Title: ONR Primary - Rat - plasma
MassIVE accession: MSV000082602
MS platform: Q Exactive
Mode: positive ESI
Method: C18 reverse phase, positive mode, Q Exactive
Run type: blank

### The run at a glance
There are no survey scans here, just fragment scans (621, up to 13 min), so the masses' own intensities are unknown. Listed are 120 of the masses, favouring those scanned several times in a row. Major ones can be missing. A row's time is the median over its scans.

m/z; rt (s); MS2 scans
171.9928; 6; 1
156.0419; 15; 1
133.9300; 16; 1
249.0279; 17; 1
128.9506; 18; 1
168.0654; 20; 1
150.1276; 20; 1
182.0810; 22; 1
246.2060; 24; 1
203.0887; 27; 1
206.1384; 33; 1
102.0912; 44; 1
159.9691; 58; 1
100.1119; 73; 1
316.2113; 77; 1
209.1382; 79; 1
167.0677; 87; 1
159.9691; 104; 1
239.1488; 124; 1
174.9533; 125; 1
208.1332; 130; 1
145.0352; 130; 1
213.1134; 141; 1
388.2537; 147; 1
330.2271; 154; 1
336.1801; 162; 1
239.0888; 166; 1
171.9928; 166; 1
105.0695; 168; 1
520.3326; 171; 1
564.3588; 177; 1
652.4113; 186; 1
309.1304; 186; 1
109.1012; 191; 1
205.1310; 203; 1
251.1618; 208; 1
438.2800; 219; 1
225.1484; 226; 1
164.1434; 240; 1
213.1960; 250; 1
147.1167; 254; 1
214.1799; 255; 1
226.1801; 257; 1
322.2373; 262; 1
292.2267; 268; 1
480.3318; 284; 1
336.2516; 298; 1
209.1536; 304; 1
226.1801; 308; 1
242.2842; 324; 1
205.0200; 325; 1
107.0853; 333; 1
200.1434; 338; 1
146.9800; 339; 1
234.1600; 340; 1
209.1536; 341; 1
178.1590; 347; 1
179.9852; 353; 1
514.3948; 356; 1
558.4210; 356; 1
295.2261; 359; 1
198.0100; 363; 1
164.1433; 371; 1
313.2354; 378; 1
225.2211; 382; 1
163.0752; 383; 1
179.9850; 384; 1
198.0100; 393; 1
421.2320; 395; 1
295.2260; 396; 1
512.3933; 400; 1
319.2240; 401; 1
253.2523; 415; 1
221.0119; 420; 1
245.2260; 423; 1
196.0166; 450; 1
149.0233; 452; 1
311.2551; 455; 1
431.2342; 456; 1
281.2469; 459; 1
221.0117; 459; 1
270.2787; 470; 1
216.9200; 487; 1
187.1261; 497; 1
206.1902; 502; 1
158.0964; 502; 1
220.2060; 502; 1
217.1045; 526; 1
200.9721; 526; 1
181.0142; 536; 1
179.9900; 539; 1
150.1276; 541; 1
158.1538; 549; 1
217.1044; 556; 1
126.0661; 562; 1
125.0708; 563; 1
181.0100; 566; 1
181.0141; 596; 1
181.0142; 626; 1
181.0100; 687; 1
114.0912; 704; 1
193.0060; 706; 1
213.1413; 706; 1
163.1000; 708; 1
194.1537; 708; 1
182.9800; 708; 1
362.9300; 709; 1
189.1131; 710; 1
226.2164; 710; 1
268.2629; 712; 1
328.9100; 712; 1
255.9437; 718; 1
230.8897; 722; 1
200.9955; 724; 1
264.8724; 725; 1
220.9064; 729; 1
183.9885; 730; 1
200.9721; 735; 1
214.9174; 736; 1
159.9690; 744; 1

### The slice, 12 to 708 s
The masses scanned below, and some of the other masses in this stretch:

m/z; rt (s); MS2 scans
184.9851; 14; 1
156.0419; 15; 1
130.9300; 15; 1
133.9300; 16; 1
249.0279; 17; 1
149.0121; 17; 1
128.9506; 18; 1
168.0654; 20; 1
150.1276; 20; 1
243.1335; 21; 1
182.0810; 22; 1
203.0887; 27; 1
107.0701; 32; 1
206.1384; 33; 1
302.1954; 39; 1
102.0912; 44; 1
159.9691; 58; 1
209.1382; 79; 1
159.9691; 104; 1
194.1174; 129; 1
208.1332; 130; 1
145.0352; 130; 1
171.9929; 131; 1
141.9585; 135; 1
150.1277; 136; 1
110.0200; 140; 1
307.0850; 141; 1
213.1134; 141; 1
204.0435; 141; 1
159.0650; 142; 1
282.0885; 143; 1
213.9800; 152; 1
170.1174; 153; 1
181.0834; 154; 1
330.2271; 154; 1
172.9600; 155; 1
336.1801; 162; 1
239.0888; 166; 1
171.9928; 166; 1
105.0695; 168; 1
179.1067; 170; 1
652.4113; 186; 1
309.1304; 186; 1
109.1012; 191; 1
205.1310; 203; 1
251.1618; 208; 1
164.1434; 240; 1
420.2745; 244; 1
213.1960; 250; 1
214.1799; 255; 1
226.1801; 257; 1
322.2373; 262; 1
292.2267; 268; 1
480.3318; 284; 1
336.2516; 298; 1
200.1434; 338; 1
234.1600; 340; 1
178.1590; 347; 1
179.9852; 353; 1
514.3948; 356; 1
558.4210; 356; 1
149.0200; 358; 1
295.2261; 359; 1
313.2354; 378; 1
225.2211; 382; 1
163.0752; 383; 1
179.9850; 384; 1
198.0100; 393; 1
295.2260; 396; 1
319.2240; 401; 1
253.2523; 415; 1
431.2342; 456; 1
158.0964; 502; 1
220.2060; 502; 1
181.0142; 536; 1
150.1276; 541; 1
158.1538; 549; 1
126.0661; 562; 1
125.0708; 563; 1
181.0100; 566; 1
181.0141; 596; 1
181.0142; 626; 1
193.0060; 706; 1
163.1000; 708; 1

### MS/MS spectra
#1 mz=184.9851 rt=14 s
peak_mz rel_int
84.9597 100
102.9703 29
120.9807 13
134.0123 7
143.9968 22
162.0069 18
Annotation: Reads as inorganic or metal-containing ion.

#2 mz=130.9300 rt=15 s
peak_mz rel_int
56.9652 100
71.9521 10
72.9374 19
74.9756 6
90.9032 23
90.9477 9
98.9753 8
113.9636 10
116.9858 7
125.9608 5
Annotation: Reads as inorganic or metal-containing ion.

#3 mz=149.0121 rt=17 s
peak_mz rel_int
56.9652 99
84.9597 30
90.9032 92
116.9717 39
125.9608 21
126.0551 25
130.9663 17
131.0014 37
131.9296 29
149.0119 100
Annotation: Reads as inorganic or metal-containing ion.

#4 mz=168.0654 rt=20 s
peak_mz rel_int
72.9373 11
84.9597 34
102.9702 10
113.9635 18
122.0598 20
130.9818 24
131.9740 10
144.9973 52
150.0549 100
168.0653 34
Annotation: Ion formula probably C8H10NO3+. The call may need more than this one scan.

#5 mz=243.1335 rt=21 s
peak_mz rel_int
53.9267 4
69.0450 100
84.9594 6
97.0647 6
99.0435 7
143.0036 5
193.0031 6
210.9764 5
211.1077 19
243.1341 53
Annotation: Likely formula C11H18N2O4 ([M+H]+, ion C11H19N2O4+).

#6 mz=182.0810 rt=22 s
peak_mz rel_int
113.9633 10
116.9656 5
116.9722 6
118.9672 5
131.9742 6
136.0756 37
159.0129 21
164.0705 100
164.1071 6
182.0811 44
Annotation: Peaks explained: 164.0705 C9H10NO2+, 136.0756 C8H10NO+. Likely formula C9H11NO3 ([M+H]+, ion C9H12NO3+).
Chance of each structure for C9H11NO3 [M+H]+: Tyrosine, NC(Cc1ccc(O)cc1)C(=O)O: 0.13 | something else: 0.87

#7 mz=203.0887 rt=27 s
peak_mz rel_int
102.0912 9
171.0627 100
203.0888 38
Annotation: Ion formula probably C7H16NaO5+.

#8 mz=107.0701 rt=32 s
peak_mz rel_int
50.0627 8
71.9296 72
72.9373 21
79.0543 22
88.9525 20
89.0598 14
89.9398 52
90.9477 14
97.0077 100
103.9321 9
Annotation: Ion formula probably C4H11O3+. The call may need more than this one scan. Much of the strong signal is not assigned to this ion.

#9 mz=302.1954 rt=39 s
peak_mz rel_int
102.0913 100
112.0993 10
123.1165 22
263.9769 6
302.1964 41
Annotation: [M+H]+ of C15H27NO5; best candidate, uncertain: CC1(C)CC(OC(=O)CCC(=O)O)CC(C)(C)N1CCO.
Chance of each structure for C15H27NO5 [M+H]+: CC1(C)CC(OC(=O)CCC(=O)O)CC(C)(C)N1CCO: 0.63 | CC1(C)CC(O)CC(C)(C)N1CCOC(=O)CCC(=O)O: 0.05 | CCON1C(C)(C)CC(OC(=O)CCC(=O)O)CC1(C)C: 0.04 | CC(O)N1C(C)(C)CC(OC(=O)CCC(=O)O)CC1(C)C: 0.03 | something else: 0.25

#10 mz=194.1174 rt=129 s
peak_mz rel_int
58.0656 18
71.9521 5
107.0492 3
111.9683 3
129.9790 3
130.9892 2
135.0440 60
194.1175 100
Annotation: Tentatively (4-carboxyphenyl)methyl-trimethylazanium, C[N+](C)(C)Cc1ccc(C(=O)O)cc1 or a related isomer (C11H16NO2, [M]+).
Chance of each structure for C11H16NO2 [M]+: (4-carboxyphenyl)methyl-trimethylazanium, C[N+](C)(C)Cc1ccc(C(=O)O)cc1: 0.41 | (3-carboxyphenyl)methyl-trimethylazanium, C[N+](C)(C)Cc1cccc(C(=O)O)c1: 0.06 | something else: 0.53

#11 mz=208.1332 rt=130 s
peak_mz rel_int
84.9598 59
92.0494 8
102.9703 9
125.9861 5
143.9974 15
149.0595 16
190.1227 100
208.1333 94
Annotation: Ion formula C12H18NO2+; adduct and structure open. This scan alone may not settle the call.

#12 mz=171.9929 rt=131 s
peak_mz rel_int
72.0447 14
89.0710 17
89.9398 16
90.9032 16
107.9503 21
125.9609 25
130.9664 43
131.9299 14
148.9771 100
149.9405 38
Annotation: Reads as inorganic or metal-containing ion.

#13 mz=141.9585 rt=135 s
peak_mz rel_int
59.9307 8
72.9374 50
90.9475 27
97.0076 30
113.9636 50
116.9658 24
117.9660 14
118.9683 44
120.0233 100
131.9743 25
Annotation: Reads as inorganic or metal-containing ion.

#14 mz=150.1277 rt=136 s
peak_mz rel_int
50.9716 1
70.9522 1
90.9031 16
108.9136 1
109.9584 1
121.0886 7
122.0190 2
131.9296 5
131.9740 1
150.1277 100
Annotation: Ion formula C10H16N+; adduct and structure open.

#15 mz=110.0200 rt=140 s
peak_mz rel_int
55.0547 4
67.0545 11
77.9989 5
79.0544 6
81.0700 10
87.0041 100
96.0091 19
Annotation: Reads as inorganic or metal-containing ion. This scan alone may not settle the call.

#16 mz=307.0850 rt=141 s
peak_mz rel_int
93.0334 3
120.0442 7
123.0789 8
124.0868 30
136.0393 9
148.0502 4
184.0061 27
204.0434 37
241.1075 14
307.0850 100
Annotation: Peaks explained: 204.0434 C6H10N3O3S+, 124.0868 C6H10N3+. Likely Cc1cc(C)nc(NS(=O)(=O)c2ccc(NC=O)cc2)n1 (C13H14N4O3S, [M+H]+).
Chance of each structure for C13H14N4O3S [M+H]+: Cc1cc(C)nc(NS(=O)(=O)c2ccc(NC=O)cc2)n1: 0.73 | something else: 0.27

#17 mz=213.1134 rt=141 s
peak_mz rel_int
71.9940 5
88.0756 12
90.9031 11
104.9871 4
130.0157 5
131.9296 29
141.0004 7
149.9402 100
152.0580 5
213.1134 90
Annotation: Reads as inorganic or metal-containing ion.

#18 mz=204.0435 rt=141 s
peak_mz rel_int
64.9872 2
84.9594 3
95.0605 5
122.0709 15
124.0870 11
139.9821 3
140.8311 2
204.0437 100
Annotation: Peaks explained: 124.0870 C6H10N3+, 122.0709 C6H8N3+, 95.0605 C5H7N2+. Likely formula C6H9N3O3S ([M+H]+, ion C6H10N3O3S+).

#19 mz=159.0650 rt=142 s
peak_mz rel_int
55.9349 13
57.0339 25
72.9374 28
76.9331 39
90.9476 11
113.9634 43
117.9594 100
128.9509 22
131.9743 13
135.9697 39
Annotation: Reads as inorganic or metal-containing ion. This scan alone may not settle the call.

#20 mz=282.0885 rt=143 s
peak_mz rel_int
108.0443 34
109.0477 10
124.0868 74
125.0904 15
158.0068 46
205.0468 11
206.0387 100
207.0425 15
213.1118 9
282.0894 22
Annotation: Unknown.

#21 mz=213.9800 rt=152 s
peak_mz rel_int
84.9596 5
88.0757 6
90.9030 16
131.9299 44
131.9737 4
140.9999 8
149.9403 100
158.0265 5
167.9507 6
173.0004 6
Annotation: Reads as inorganic or metal-containing ion.

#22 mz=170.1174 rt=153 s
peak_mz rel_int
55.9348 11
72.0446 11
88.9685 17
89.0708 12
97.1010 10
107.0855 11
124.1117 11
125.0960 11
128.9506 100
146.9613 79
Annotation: Ion formula C9H16NO2+; adduct and structure open. Much of the strong signal is not assigned to this ion.

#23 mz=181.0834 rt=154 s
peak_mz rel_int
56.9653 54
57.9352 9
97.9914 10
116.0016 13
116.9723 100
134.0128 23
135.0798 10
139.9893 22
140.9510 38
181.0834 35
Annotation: Reads as inorganic or metal-containing ion. This scan alone may not settle the call.

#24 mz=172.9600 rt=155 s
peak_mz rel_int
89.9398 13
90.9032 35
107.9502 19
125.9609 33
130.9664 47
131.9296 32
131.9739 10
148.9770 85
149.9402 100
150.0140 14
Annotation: Reads as inorganic or metal-containing ion.

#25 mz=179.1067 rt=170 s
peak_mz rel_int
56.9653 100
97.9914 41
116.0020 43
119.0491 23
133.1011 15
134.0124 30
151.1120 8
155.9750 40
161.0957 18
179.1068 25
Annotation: Ion formula probably C11H15O2+. The call may need more than this one scan. Much of the strong signal is not assigned to this ion.

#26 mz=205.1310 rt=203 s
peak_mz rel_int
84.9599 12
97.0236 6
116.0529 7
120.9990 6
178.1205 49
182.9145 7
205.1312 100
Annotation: Ion formula probably C10H18N2NaO+.

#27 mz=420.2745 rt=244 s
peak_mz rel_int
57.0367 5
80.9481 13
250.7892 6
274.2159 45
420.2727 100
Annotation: Ion formula probably C24H38NO5+.

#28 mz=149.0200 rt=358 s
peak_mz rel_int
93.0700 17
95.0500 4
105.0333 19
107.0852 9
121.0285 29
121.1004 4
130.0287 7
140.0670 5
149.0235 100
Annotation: No confident match or formula.

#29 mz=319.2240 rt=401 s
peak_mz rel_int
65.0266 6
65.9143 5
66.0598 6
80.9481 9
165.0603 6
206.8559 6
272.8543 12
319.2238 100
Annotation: Ion formula C18H32NaO3+; adduct and structure open. Another ion of the same compound would help confirm this.

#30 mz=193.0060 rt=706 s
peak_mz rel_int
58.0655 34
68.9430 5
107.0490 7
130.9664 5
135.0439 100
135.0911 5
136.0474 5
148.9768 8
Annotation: No confident match or formula.

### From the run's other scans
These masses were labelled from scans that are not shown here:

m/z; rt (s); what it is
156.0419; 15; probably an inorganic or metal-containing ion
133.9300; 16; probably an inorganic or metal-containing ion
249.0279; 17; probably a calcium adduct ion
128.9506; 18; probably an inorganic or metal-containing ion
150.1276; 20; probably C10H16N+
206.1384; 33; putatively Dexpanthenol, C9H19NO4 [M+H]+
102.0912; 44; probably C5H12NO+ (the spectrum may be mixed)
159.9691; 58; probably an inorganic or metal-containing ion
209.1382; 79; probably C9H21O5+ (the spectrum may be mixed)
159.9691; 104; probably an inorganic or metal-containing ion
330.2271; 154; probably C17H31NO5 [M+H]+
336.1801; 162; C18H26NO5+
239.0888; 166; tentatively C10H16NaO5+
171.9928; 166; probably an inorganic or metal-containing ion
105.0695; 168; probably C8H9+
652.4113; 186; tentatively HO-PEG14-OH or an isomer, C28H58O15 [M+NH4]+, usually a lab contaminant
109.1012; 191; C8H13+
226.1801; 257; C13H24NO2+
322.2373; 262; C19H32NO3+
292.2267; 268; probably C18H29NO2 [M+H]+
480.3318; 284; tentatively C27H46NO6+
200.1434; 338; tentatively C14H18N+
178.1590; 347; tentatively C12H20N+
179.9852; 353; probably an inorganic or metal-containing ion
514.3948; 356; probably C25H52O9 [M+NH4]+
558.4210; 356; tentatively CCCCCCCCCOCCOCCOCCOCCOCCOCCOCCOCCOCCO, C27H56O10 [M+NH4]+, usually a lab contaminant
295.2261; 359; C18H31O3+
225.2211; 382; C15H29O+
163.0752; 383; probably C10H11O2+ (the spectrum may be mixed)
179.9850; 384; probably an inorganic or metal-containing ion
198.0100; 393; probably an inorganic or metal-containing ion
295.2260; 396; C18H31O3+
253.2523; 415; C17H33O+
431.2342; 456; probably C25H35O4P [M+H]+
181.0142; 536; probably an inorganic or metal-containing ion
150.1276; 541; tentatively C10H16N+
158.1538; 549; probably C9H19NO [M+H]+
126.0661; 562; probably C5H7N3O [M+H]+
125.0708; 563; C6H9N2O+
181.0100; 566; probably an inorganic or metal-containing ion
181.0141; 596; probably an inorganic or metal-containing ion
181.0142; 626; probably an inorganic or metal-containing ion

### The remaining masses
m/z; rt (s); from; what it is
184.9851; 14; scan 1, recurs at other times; probably an inorganic or metal-containing ion (perhaps background, or a peak's tail)
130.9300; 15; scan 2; probably an inorganic or metal-containing ion
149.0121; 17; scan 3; probably an inorganic or metal-containing ion
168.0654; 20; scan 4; tentatively C8H10NO3+
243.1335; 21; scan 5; probably C11H18N2O4 [M+H]+
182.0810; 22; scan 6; probably C9H11NO3 [M+H]+
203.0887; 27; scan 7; tentatively C7H16NaO5+
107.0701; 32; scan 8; tentatively C4H11O3+ (the spectrum may be mixed)
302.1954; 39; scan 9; tentatively CC1(C)CC(OC(=O)CCC(=O)O)CC(C)(C)N1CCO, C15H27NO5 [M+H]+, usually a lab contaminant
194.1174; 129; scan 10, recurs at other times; tentatively (4-carboxyphenyl)methyl-trimethylazanium or an isomer, C11H16NO2 [M]+, usually a lab contaminant (perhaps background, or a peak's tail)
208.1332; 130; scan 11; probably C12H18NO2+
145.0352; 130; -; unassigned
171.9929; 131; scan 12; probably an inorganic or metal-containing ion
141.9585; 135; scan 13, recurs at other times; probably an inorganic or metal-containing ion (perhaps background, or a peak's tail)
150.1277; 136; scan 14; probably C10H16N+
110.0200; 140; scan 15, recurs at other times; probably an inorganic or metal-containing ion (perhaps background, or a peak's tail)
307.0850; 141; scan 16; likely Cc1cc(C)nc(NS(=O)(=O)c2ccc(NC=O)cc2)n1, C13H14N4O3S [M+H]+
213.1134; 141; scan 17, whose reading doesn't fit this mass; unassigned
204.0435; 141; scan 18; probably C6H9N3O3S [M+H]+
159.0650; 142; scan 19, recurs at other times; probably an inorganic or metal-containing ion (perhaps background, or a peak's tail)
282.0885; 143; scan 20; unassigned
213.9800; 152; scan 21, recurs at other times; probably an inorganic or metal-containing ion (perhaps background, or a peak's tail)
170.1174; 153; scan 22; probably C9H16NO2+ (the spectrum may be mixed)
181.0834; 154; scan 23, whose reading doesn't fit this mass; unassigned
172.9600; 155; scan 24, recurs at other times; probably an inorganic or metal-containing ion (perhaps background, or a peak's tail)
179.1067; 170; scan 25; tentatively C11H15O2+ (the spectrum may be mixed)
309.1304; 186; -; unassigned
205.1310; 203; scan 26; tentatively C10H18N2NaO+
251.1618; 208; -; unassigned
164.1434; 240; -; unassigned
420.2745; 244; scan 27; tentatively C24H38NO5+
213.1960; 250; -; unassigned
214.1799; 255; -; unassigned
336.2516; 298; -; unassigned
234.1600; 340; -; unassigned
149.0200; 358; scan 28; unassigned
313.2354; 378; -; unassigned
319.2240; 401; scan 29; probably C18H32NaO3+
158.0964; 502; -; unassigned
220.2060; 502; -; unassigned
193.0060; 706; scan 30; unassigned
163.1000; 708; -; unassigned